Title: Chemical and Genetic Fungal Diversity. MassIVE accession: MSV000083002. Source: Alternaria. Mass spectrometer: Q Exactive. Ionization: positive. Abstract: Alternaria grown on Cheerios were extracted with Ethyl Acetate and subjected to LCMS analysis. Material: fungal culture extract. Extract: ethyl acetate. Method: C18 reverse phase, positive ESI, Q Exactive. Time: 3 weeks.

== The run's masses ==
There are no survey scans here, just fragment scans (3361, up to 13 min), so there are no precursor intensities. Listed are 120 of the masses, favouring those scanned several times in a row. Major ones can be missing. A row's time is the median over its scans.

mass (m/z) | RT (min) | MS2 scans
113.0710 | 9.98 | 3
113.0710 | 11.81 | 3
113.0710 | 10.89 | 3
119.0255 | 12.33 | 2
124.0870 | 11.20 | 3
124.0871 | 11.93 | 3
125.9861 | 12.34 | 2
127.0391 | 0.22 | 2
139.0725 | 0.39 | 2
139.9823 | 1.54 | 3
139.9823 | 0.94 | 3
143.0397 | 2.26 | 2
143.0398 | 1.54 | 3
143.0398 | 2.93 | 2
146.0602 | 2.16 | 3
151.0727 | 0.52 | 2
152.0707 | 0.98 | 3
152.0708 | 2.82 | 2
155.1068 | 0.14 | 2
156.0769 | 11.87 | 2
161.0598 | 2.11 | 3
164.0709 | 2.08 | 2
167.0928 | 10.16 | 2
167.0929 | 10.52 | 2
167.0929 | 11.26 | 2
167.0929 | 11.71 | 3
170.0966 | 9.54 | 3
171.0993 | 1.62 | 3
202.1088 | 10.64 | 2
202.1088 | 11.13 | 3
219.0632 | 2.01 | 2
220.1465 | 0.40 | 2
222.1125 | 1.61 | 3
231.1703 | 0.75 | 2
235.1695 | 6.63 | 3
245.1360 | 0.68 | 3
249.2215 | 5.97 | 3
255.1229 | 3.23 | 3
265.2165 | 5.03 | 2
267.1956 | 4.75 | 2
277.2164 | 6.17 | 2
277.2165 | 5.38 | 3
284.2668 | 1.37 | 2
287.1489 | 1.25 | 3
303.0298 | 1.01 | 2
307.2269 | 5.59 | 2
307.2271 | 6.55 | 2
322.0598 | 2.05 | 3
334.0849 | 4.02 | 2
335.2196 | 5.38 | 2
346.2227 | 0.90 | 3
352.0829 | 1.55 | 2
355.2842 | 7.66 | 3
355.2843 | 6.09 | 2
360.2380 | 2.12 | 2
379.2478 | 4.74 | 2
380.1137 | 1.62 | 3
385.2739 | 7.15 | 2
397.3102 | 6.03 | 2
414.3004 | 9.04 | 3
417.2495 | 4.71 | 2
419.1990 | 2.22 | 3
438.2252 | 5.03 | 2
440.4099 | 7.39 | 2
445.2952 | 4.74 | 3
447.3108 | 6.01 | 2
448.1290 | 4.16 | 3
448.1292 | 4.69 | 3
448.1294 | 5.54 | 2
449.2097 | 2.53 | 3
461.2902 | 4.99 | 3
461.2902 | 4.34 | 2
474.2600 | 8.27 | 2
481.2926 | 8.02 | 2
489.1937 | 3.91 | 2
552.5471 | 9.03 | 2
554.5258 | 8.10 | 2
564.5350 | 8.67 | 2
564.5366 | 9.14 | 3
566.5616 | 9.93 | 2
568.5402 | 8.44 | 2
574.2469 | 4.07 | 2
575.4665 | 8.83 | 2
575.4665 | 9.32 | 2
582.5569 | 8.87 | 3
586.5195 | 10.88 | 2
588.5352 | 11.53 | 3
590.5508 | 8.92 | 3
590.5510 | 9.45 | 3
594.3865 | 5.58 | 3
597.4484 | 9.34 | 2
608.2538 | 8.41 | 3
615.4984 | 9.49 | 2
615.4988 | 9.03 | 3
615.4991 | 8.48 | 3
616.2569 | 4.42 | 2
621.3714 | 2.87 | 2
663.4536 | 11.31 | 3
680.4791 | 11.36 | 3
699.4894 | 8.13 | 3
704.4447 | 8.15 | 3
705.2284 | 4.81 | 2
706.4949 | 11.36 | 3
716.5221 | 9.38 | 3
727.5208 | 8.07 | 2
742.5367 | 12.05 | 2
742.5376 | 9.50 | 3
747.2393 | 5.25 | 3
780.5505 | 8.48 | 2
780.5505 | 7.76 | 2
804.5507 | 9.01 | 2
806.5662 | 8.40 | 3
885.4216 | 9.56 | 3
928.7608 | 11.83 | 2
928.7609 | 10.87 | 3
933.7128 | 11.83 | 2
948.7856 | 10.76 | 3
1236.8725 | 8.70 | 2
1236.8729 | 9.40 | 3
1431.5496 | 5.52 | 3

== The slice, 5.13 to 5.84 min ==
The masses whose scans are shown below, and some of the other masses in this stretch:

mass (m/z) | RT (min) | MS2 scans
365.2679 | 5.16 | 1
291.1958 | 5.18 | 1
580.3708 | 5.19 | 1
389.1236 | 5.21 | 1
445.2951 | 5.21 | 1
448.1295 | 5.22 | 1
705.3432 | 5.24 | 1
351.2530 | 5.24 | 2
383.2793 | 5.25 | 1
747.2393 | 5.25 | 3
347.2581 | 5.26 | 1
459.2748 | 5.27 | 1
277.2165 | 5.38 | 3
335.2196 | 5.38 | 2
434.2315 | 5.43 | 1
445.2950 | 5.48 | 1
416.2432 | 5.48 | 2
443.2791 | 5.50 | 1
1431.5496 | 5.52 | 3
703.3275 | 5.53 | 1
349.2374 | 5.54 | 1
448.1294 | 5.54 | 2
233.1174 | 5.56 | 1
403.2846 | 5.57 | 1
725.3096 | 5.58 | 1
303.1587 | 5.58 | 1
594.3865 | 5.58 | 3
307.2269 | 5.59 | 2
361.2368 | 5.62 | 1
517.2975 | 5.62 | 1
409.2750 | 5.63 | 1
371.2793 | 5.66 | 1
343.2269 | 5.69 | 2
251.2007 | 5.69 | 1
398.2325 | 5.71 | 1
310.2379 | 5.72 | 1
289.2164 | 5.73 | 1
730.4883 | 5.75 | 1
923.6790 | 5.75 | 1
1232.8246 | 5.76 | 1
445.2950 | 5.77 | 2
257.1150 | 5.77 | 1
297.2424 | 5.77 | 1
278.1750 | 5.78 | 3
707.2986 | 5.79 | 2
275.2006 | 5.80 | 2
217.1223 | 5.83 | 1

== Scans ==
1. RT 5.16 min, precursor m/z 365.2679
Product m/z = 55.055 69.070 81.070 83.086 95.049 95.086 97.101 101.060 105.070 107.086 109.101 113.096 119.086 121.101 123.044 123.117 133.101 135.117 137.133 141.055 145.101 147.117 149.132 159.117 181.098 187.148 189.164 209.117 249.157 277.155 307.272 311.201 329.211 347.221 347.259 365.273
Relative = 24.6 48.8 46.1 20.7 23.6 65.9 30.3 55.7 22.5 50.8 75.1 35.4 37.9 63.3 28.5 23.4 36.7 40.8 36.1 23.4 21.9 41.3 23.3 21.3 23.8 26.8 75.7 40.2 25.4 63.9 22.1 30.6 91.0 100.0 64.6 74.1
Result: Low-mass fragments fit 159.117 C12H15+, 149.132 C11H17+, 147.117 C11H15+, 145.101 C11H13+, 141.055 C7H9O3+, 137.133 C10H17+, 135.117 C10H15+, 133.101 C10H13+, 123.117 C9H15+, 123.044 C7H7O2+, 119.086 C9H11+, 113.096 C7H13O+, 109.101 C8H13+, 107.086 C8H11+, 105.070 C8H9+, 101.060 C5H9O2+, 97.101 C7H13+, 95.086 C7H11+, 95.049 C6H7O+, 83.086 C6H11+, 81.070 C6H9+, 69.070 C5H9+, 55.055 C4H7+. Formula: undetermined. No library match.

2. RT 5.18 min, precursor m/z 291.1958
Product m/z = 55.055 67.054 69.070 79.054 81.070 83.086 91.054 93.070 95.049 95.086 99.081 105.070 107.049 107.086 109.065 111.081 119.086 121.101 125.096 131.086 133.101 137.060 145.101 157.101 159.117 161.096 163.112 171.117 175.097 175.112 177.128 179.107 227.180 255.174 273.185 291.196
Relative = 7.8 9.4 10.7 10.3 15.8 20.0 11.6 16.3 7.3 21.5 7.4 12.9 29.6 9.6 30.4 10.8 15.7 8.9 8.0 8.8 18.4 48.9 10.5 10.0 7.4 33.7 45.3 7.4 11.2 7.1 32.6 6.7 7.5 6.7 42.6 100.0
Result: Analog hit: FA 18:4;O | [M+H-H2O]+ | delta +15.9949 | +O. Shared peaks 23, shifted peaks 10. That gives C18H27O3+. The scaffold is a hypothesis.
Assigned peaks:
  m/z 55.055 C4H7+
  m/z 67.054 C5H7+
  m/z 69.070 C5H9+
  m/z 79.054 C6H7+
  m/z 81.070 C6H9+
  m/z 83.086 C6H11+
  m/z 91.054 C7H7+
  m/z 93.070 C7H9+
  m/z 95.049 C6H7O+
  m/z 95.086 C7H11+
  m/z 99.081 C6H11O+
  m/z 105.070 C8H9+
  m/z 107.049 C7H7O+
  m/z 107.086 C8H11+
  m/z 109.065 C7H9O+
  m/z 111.081 C7H11O+
  m/z 119.086 C9H11+
  m/z 125.096 C8H13O+
  m/z 131.086 C10H11+
  m/z 133.101 C10H13+
  m/z 137.060 C8H9O2+
  m/z 145.101 C11H13+
  m/z 157.101 C12H13+
  m/z 159.117 C12H15+
  m/z 161.096 C11H13O+
  m/z 163.112 C11H15O+
  m/z 171.117 C13H15+
  m/z 175.112 C12H15O+
  m/z 177.128 C12H17O+
  m/z 179.107 C11H15O2+
  m/z 273.185 C18H25O2+ (loss of H2O)
  m/z 291.196 precursor

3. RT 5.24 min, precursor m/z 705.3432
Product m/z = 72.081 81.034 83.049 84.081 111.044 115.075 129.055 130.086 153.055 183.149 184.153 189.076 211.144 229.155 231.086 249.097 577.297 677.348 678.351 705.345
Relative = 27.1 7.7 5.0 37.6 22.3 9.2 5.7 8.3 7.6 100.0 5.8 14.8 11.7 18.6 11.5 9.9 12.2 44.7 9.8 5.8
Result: Precursor loses CO to 677.348. Ranked ion formulas (unconfirmed): C32H53N2O15+, score 0.54. Assuming C32H53N2O15+: fragment formulas: 677.348 C31H53N2O14+, 577.297 C26H45N2O12+, 249.097 C10H17O7+, 231.086 C10H15O6+, 229.155 C11H21N2O3+, 211.144 C11H19N2O2+, 189.076 C8H13O5+, 183.149 C10H19N2O+, 153.055 C8H9O3+, 130.086 C6H12NO2+, 129.055 C6H9O3+, 115.075 C6H11O2+, 111.044 C6H7O2+, 84.081 C5H10N+, 83.049 C5H7O+, 81.034 C5H5O+, 72.081 C4H10N+. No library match.

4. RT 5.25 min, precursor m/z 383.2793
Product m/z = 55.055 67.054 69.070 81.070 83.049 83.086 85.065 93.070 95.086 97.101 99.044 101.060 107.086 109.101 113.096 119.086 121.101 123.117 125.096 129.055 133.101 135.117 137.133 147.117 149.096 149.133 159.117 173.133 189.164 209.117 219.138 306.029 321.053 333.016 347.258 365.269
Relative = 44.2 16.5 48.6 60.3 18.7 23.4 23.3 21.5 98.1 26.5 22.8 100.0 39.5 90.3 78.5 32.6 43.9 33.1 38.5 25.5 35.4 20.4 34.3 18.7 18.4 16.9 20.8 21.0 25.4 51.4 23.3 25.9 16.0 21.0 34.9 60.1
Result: The ion is C22H39O5+.
Assigned peaks:
  m/z 55.055 C4H7+
  m/z 67.054 C5H7+
  m/z 69.070 C5H9+
  m/z 81.070 C6H9+
  m/z 83.049 C5H7O+
  m/z 83.086 C6H11+
  m/z 85.065 C5H9O+
  m/z 93.070 C7H9+
  m/z 95.086 C7H11+
  m/z 97.101 C7H13+
  m/z 99.044 C5H7O2+
  m/z 101.060 C5H9O2+
  m/z 107.086 C8H11+
  m/z 109.101 C8H13+
  m/z 113.096 C7H13O+
  m/z 119.086 C9H11+
  m/z 123.117 C9H15+
  m/z 125.096 C8H13O+
  m/z 129.055 C6H9O3+
  m/z 133.101 C10H13+
  m/z 135.117 C10H15+
  m/z 137.133 C10H17+
  m/z 147.117 C11H15+
  m/z 149.096 C10H13O+
  m/z 149.133 C11H17+
  m/z 159.117 C12H15+
  m/z 173.133 C13H17+
  m/z 189.164 C14H21+
  m/z 209.117 C12H17O3+
  m/z 347.258 C22H35O3+ (loss of 2 H2O)
  m/z 365.269 C22H37O4+ (loss of H2O)

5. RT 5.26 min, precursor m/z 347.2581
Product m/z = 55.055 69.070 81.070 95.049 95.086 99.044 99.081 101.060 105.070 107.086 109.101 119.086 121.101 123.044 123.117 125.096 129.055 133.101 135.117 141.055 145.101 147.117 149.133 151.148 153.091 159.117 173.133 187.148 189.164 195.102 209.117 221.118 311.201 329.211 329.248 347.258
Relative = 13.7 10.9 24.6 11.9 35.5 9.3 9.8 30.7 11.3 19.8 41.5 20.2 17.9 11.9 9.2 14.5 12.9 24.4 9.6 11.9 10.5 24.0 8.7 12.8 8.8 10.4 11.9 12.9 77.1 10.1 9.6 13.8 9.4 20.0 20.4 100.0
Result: The ion is C22H35O3+.
Assigned peaks:
  m/z 55.055 C4H7+
  m/z 69.070 C5H9+
  m/z 81.070 C6H9+
  m/z 95.049 C6H7O+
  m/z 95.086 C7H11+
  m/z 99.044 C5H7O2+
  m/z 99.081 C6H11O+
  m/z 101.060 C5H9O2+
  m/z 105.070 C8H9+
  m/z 107.086 C8H11+
  m/z 109.101 C8H13+
  m/z 119.086 C9H11+
  m/z 123.044 C7H7O2+
  m/z 123.117 C9H15+
  m/z 125.096 C8H13O+
  m/z 129.055 C6H9O3+
  m/z 133.101 C10H13+
  m/z 135.117 C10H15+
  m/z 141.055 C7H9O3+
  m/z 145.101 C11H13+
  m/z 147.117 C11H15+
  m/z 149.133 C11H17+
  m/z 151.148 C11H19+
  m/z 153.091 C9H13O2+
  m/z 159.117 C12H15+
  m/z 173.133 C13H17+
  m/z 187.148 C14H19+
  m/z 189.164 C14H21+
  m/z 195.102 C11H15O3+
  m/z 209.117 C12H17O3+
  m/z 221.118 C13H17O3+
  m/z 329.248 C22H33O2+ (loss of H2O)
  m/z 347.258 precursor

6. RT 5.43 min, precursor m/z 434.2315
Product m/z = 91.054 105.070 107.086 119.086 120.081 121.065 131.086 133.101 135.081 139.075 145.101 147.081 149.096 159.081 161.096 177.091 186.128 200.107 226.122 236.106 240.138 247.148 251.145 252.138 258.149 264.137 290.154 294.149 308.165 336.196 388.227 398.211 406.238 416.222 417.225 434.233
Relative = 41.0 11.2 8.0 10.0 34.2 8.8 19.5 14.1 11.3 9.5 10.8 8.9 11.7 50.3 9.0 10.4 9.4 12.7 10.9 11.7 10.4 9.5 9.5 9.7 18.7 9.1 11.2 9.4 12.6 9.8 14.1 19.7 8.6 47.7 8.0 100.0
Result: The ion is C27H32NO4+. May be an in-source fragment.
Assigned peaks:
  m/z 91.054 C7H7+
  m/z 105.070 C8H9+
  m/z 107.086 C8H11+
  m/z 119.086 C9H11+
  m/z 120.081 C8H10N+
  m/z 121.065 C8H9O+
  m/z 131.086 C10H11+
  m/z 133.101 C10H13+
  m/z 135.081 C9H11O+
  m/z 139.075 C8H11O2+
  m/z 145.101 C11H13+
  m/z 147.081 C10H11O+
  m/z 149.096 C10H13O+
  m/z 159.081 C11H11O+
  m/z 161.096 C11H13O+
  m/z 177.091 C11H13O2+
  m/z 186.128 C13H16N+
  m/z 200.107 C13H14NO+
  m/z 226.122 C15H16NO+
  m/z 236.106 C16H14NO+
  m/z 240.138 C16H18NO+
  m/z 247.148 C19H19+
  m/z 252.138 C17H18NO+
  m/z 258.149 C16H20NO2+
  m/z 290.154 C20H20NO+
  m/z 294.149 C19H20NO2+
  m/z 308.165 C20H22NO2+
  m/z 336.196 C22H26NO2+ (loss of C5H6O2)
  m/z 388.227 C26H30NO2+ (loss of CH2O2)
  m/z 398.211 C27H28NO2+ (loss of 2 H2O)
  m/z 406.238 C26H32NO3+ (loss of CO)
  m/z 416.222 C27H30NO3+ (loss of H2O)
  m/z 434.233 precursor

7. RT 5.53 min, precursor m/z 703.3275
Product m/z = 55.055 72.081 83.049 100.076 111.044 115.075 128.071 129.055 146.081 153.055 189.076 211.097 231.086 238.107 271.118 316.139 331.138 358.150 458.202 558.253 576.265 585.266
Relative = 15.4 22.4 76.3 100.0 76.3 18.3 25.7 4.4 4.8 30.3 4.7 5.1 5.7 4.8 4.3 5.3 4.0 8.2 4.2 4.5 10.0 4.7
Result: Low-mass fragments fit 153.055 C8H9O3+, 128.071 C6H10NO2+, 115.075 C6H11O2+, 111.044 C6H7O2+, 100.076 C5H10NO+, 83.049 C5H7O+, 72.081 C4H10N+, 55.055 C4H7+. Ranked ion formulas (unconfirmed): C32H51N2O15+, score 0.10. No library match.

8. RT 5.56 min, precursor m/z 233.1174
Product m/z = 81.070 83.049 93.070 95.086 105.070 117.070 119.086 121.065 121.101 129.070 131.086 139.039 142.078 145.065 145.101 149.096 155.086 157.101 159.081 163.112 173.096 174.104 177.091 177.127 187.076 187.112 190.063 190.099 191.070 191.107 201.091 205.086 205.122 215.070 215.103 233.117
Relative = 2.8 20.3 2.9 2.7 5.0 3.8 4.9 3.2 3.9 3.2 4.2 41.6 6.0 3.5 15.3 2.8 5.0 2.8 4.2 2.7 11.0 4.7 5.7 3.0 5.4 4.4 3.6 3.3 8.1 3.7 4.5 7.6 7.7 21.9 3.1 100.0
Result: Ion C14H17O3+, likely [M+H]+ of C14H16O3; structure open.
Assigned peaks:
  m/z 81.070 C6H9+
  m/z 83.049 C5H7O+
  m/z 93.070 C7H9+
  m/z 95.086 C7H11+
  m/z 105.070 C8H9+
  m/z 117.070 C9H9+
  m/z 119.086 C9H11+
  m/z 121.065 C8H9O+
  m/z 129.070 C10H9+
  m/z 131.086 C10H11+
  m/z 139.039 C7H7O3+ (loss of C7H10)
  m/z 142.078 C11H10+•
  m/z 145.065 C10H9O+ (loss of C4H8O2)
  m/z 145.101 C11H13+ (loss of C3H4O3)
  m/z 149.096 C10H13O+ (loss of C4H4O2)
  m/z 155.086 C12H11+ (loss of C2H6O3)
  m/z 157.101 C12H13+ (loss of C2H4O3)
  m/z 159.081 C11H11O+ (loss of C3H6O2)
  m/z 163.112 C11H15O+ (loss of C3H2O2)
  m/z 173.096 C12H13O+ (loss of C2H4O2)
  m/z 174.104 C12H14O+•
  m/z 177.091 C11H13O2+ (loss of C3H4O)
  m/z 177.127 C12H17O+ (loss of C2O2)
  m/z 187.076 C12H11O2+ (loss of C2H6O)
  m/z 187.112 C13H15O+ (loss of CH2O2)
  m/z 191.070 C11H11O3+ (loss of C3H6)
  m/z 191.107 C12H15O2+ (loss of C2H2O)
  m/z 201.091 C13H13O2+ (loss of CH4O)
  m/z 205.086 C12H13O3+ (loss of C2H4)
  m/z 205.122 C13H17O2+ (loss of CO)
  m/z 233.117 precursor
Candidates for C14H16O3 [M+H]+, with the chance of each:
  8% CC=CC=CC=Cc1cc(OC)c(C)c(=O)o1 (in silico)
  7% Citreoviripyrone B, CC=CC=CC=Cc1oc(=O)cc(OC)c1C
  85% not listed

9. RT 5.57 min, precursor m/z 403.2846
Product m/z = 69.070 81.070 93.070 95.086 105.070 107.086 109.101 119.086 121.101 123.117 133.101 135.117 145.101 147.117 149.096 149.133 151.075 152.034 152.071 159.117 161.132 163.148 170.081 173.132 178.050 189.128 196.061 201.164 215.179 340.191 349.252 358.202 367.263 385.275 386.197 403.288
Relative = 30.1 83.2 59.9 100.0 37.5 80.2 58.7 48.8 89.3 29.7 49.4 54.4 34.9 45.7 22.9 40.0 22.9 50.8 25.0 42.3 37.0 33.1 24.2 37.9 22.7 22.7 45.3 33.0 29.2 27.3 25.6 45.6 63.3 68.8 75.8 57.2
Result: Formula C25H38O4, ion [M+H]+. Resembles terpestacin (CC1=CCC2(C)C(=O)C(=O)C(=C(C)CO)C2CCC(C)C(O)CCC(C)=CCC1) but not peak for peak; possibly an isomer.
Assigned peaks:
  m/z 81.070 C6H9+
  m/z 93.070 C7H9+
  m/z 95.086 C7H11+
  m/z 105.070 C8H9+
  m/z 107.086 C8H11+
  m/z 109.101 C8H13+
  m/z 119.086 C9H11+
  m/z 123.117 C9H15+
  m/z 133.101 C10H13+
  m/z 135.117 C10H15+
  m/z 145.101 C11H13+
  m/z 147.117 C11H15+
  m/z 149.096 C10H13O+
  m/z 149.133 C11H17+
  m/z 151.075 C9H11O2+
  m/z 159.117 C12H15+
  m/z 161.132 C12H17+
  m/z 173.132 C13H17+
  m/z 189.128 C13H17O+
  m/z 367.263 C25H35O2+ (loss of 2 H2O)
  m/z 385.275 C25H37O3+ (loss of H2O)
  m/z 403.288 precursor

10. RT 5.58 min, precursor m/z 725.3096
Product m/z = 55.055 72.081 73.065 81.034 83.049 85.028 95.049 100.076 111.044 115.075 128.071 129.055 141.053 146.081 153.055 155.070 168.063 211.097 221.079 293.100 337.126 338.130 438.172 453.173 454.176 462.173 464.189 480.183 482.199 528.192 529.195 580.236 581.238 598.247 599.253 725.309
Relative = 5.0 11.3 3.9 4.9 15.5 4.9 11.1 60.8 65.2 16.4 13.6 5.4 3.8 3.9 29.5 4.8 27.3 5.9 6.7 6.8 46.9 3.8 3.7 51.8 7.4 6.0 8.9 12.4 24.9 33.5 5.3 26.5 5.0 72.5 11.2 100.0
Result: Low-mass fragments fit 155.070 C8H11O3+, 153.055 C8H9O3+, 129.055 C6H9O3+, 128.071 C6H10NO2+, 115.075 C6H11O2+, 111.044 C6H7O2+, 100.076 C5H10NO+, 95.049 C6H7O+, 85.028 C4H5O2+, 83.049 C5H7O+, 81.034 C5H5O+, 73.065 C4H9O+, 72.081 C4H10N+, 55.055 C4H7+. Formula: undetermined. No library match.

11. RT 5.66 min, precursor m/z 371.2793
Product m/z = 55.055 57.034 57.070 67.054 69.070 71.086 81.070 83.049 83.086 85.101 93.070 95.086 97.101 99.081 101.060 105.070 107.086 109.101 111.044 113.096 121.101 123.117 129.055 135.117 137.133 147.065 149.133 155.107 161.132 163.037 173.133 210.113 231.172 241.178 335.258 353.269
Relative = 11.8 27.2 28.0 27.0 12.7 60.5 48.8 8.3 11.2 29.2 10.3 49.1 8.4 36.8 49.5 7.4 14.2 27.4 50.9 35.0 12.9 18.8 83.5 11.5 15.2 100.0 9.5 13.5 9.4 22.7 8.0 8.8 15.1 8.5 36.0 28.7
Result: Ion C21H39O5+, likely [M+H]+ of C21H38O5; structure open.
Assigned peaks:
  m/z 55.055 C4H7+
  m/z 57.034 C3H5O+
  m/z 57.070 C4H9+
  m/z 67.054 C5H7+
  m/z 69.070 C5H9+
  m/z 71.086 C5H11+
  m/z 81.070 C6H9+
  m/z 83.049 C5H7O+
  m/z 83.086 C6H11+
  m/z 85.101 C6H13+
  m/z 93.070 C7H9+
  m/z 95.086 C7H11+
  m/z 97.101 C7H13+
  m/z 99.081 C6H11O+
  m/z 101.060 C5H9O2+
  m/z 105.070 C8H9+
  m/z 107.086 C8H11+
  m/z 109.101 C8H13+
  m/z 111.044 C6H7O2+
  m/z 113.096 C7H13O+
  m/z 123.117 C9H15+
  m/z 129.055 C6H9O3+
  m/z 135.117 C10H15+
  m/z 137.133 C10H17+
  m/z 147.065 C6H11O4+
  m/z 149.133 C11H17+
  m/z 155.107 C9H15O2+
  m/z 161.132 C12H17+
  m/z 173.133 C13H17+
  m/z 335.258 C21H35O3+ (loss of 2 H2O)
  m/z 353.269 C21H37O4+ (loss of H2O)

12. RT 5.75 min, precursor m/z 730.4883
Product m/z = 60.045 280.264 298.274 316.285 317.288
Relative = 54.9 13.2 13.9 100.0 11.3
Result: Ranked ion formulas (unconfirmed): C42H68NO9+, score 0.59. Top candidate: [M+H]+ of C42H67NO9. Assuming C42H68NO9+: fragment formulas: 316.285 C18H38NO3+, 298.274 C18H36NO2+, 280.264 C18H34NO+, 60.045 C2H6NO+. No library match.

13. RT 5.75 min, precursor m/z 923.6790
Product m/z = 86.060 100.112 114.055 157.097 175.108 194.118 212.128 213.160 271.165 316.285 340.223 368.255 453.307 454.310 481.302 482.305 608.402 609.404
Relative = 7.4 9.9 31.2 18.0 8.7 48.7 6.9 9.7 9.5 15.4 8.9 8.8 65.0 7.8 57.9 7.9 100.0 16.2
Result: Low-mass fragments fit 157.097 C7H13N2O2+, 114.055 C5H8NO2+, 100.112 C6H14N+, 86.060 C4H8NO+. Formula: undetermined. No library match.

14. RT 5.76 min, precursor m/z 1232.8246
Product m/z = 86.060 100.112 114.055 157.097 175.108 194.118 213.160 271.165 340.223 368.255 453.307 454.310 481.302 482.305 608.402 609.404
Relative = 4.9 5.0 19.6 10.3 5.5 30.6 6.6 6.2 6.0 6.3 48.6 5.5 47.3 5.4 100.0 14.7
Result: Ion C62H110N11O14+, likely [2M+NH4]+ of C31H53N5O7; structure open. Class: Peptidomimetics. Another ion of the same compound would help confirm this.
Assigned peaks:
  m/z 86.060 C4H8NO+
  m/z 100.112 C6H14N+
  m/z 114.055 C5H8NO2+
  m/z 157.097 C7H13N2O2+
  m/z 175.108 C7H15N2O3+
  m/z 194.118 C11H16NO2+
  m/z 213.160 C11H21N2O2+
  m/z 271.165 C13H23N2O4+
  m/z 340.223 C17H30N3O4+
  m/z 368.255 C19H34N3O4+

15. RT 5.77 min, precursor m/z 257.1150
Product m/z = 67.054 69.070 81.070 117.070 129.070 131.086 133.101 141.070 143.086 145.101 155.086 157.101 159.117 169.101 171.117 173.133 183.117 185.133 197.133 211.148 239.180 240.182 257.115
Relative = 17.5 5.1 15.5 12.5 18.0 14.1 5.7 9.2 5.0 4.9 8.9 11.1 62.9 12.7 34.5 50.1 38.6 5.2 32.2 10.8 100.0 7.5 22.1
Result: Ion C14H18NaO3+, likely [M+Na]+ of C14H18O3; structure open.
Assigned peaks:
  m/z 67.054 C5H7+
  m/z 69.070 C5H9+
  m/z 81.070 C6H9+
  m/z 117.070 C9H9+
  m/z 129.070 C10H9+
  m/z 131.086 C10H11+
  m/z 133.101 C10H13+
  m/z 141.070 C11H9+
  m/z 143.086 C11H11+
  m/z 145.101 C11H13+
  m/z 155.086 C12H11+
  m/z 157.101 C12H13+
  m/z 159.117 C12H15+ (loss of C2H3NaO3)
  m/z 169.101 C13H13+
  m/z 171.117 C13H15+ (loss of CH3NaO3)
  m/z 173.133 C13H17+ (loss of CHNaO3)
  m/z 183.117 C14H15+
  m/z 257.115 precursor
Candidates for C14H18O3 [M+Na]+, with the chance of each:
  28% Stiripentol, CC(C)(C)C(O)C=Cc1ccc2c(c1)OCO2
  72% not listed

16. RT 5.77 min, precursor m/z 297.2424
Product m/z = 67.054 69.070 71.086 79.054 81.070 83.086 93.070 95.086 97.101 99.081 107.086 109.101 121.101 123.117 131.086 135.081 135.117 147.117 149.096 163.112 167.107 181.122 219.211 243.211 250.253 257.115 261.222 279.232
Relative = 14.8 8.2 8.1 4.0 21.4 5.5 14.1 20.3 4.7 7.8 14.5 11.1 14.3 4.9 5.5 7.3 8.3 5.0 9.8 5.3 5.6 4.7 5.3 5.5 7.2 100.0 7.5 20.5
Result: The ion is C18H33O3+.
Assigned peaks:
  m/z 67.054 C5H7+
  m/z 69.070 C5H9+
  m/z 71.086 C5H11+
  m/z 79.054 C6H7+
  m/z 81.070 C6H9+
  m/z 83.086 C6H11+
  m/z 93.070 C7H9+
  m/z 95.086 C7H11+
  m/z 97.101 C7H13+
  m/z 99.081 C6H11O+
  m/z 107.086 C8H11+
  m/z 109.101 C8H13+
  m/z 123.117 C9H15+
  m/z 131.086 C10H11+
  m/z 135.081 C9H11O+
  m/z 135.117 C10H15+
  m/z 147.117 C11H15+
  m/z 149.096 C10H13O+
  m/z 163.112 C11H15O+
  m/z 167.107 C10H15O2+
  m/z 181.122 C11H17O2+
  m/z 219.211 C16H27+ (loss of C2H6O3)
  m/z 243.211 C18H27+ (loss of 3 H2O)
  m/z 261.222 C18H29O+ (loss of 2 H2O)
  m/z 279.232 C18H31O2+ (loss of H2O)

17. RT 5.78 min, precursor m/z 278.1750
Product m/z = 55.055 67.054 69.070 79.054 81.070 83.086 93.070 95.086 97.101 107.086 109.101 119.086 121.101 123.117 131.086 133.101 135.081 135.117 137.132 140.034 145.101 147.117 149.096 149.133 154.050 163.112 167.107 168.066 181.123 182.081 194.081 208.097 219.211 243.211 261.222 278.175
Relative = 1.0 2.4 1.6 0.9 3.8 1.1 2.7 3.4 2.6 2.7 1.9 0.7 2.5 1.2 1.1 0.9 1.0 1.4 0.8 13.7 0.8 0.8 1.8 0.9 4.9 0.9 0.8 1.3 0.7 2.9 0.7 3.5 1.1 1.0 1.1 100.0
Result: Ion C16H24NO3+, likely [M+H]+ of C16H23NO3; structure open.
Assigned peaks:
  m/z 55.055 C4H7+
  m/z 67.054 C5H7+
  m/z 69.070 C5H9+
  m/z 79.054 C6H7+
  m/z 81.070 C6H9+
  m/z 83.086 C6H11+
  m/z 93.070 C7H9+
  m/z 95.086 C7H11+
  m/z 97.101 C7H13+
  m/z 107.086 C8H11+
  m/z 109.101 C8H13+
  m/z 119.086 C9H11+
  m/z 123.117 C9H15+
  m/z 131.086 C10H11+
  m/z 133.101 C10H13+
  m/z 135.081 C9H11O+
  m/z 135.117 C10H15+
  m/z 137.132 C10H17+
  m/z 140.034 C6H6NO3+
  m/z 145.101 C11H13+
  m/z 147.117 C11H15+
  m/z 149.096 C10H13O+
  m/z 149.133 C11H17+
  m/z 154.050 C7H8NO3+
  m/z 163.112 C11H15O+
  m/z 167.107 C10H15O2+
  m/z 168.066 C8H10NO3+
  m/z 181.123 C11H17O2+ (loss of C5H7NO)
  m/z 182.081 C9H12NO3+ (loss of C7H12)
  m/z 194.081 C10H12NO3+ (loss of C6H12)
  m/z 208.097 C11H14NO3+ (loss of C5H10)
  m/z 278.175 precursor
Candidates for C16H23NO3 [M+H]+, with the chance of each:
  33% Cordypyridone B, C=CC1(C)CC(C)CC(C)C1c1c(O)ccn(O)c1=O
  16% CC1CC(C)C2c3c(ccn(O)c3=O)OC(C)C2(C)C1
  12% C=CCC1CC(C)CC(C)C1c1c(O)ccn(O)c1=O
  10% Hypocrellutin A, CC1CC(C)C2c3c(ccn(O)c3=O)OC(C)(C1)C2C
  29% not listed

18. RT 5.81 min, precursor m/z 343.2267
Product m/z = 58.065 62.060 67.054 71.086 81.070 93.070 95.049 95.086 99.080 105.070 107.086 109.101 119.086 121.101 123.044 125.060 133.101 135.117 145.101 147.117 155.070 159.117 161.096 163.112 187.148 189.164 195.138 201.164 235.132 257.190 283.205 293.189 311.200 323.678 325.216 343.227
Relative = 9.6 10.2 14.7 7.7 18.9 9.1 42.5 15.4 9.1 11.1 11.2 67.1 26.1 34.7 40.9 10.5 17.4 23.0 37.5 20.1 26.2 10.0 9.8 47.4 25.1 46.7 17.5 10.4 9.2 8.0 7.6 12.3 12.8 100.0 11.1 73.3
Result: The ion is C22H31O3+. Class: Prenol lipids.
Assigned peaks:
  m/z 67.054 C5H7+
  m/z 71.086 C5H11+
  m/z 81.070 C6H9+
  m/z 93.070 C7H9+
  m/z 95.049 C6H7O+
  m/z 95.086 C7H11+
  m/z 99.080 C6H11O+
  m/z 105.070 C8H9+
  m/z 107.086 C8H11+
  m/z 109.101 C8H13+
  m/z 119.086 C9H11+
  m/z 123.044 C7H7O2+
  m/z 125.060 C7H9O2+
  m/z 133.101 C10H13+
  m/z 135.117 C10H15+
  m/z 145.101 C11H13+
  m/z 147.117 C11H15+
  m/z 155.070 C8H11O3+
  m/z 159.117 C12H15+
  m/z 161.096 C11H13O+
  m/z 163.112 C11H15O+
  m/z 187.148 C14H19+
  m/z 189.164 C14H21+
  m/z 195.138 C12H19O2+
  m/z 201.164 C15H21+
  m/z 235.132 C14H19O3+
  m/z 257.190 C18H25O+ (loss of C4H6O2)
  m/z 283.205 C20H27O+ (loss of C2H4O2)
  m/z 311.200 C21H27O2+ (loss of CH4O)
  m/z 325.216 C22H29O2+ (loss of H2O)
  m/z 343.227 precursor

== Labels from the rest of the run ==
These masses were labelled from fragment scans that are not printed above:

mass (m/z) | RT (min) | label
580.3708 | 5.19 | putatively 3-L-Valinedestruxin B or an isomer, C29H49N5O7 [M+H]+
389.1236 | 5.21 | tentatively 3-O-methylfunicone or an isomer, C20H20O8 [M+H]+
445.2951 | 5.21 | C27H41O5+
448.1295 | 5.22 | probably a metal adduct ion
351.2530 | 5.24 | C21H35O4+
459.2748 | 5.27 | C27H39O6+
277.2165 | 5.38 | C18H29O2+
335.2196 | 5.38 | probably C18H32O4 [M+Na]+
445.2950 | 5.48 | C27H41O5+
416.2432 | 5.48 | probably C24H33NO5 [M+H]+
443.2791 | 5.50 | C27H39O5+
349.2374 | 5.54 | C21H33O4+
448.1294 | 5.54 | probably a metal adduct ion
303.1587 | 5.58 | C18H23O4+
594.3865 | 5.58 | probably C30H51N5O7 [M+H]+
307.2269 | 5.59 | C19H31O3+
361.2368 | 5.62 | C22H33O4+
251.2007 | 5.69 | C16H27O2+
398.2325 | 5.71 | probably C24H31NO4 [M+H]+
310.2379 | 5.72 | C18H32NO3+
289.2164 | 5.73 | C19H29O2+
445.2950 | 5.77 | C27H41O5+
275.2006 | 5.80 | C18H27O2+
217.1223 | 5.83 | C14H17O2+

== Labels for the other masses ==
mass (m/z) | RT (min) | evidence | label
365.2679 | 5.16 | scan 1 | unassigned
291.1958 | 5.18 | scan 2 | C18H27O3+
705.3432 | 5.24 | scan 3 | unassigned
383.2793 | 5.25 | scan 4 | C22H39O5+
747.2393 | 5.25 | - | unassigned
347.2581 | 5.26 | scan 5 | C22H35O3+
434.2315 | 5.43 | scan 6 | C27H32NO4+
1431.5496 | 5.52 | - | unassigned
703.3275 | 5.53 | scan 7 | unassigned
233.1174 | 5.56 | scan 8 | probably C14H16O3 [M+H]+
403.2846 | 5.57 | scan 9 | tentatively terpestacin or an isomer, C25H38O4 [M+H]+
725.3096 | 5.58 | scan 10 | unassigned
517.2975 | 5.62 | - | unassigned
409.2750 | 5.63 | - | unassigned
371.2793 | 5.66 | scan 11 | probably C21H38O5 [M+H]+
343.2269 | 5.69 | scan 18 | C22H31O3+
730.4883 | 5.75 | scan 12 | unassigned
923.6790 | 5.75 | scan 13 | unassigned
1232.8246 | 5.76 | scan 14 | probably C31H53N5O7 [2M+NH4]+
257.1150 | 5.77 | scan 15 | probably C14H18O3 [M+Na]+
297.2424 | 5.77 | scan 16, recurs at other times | C18H33O3+ (perhaps background, or a peak's tail)
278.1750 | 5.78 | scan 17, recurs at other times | probably C16H23NO3 [M+H]+ (perhaps background, or a peak's tail)
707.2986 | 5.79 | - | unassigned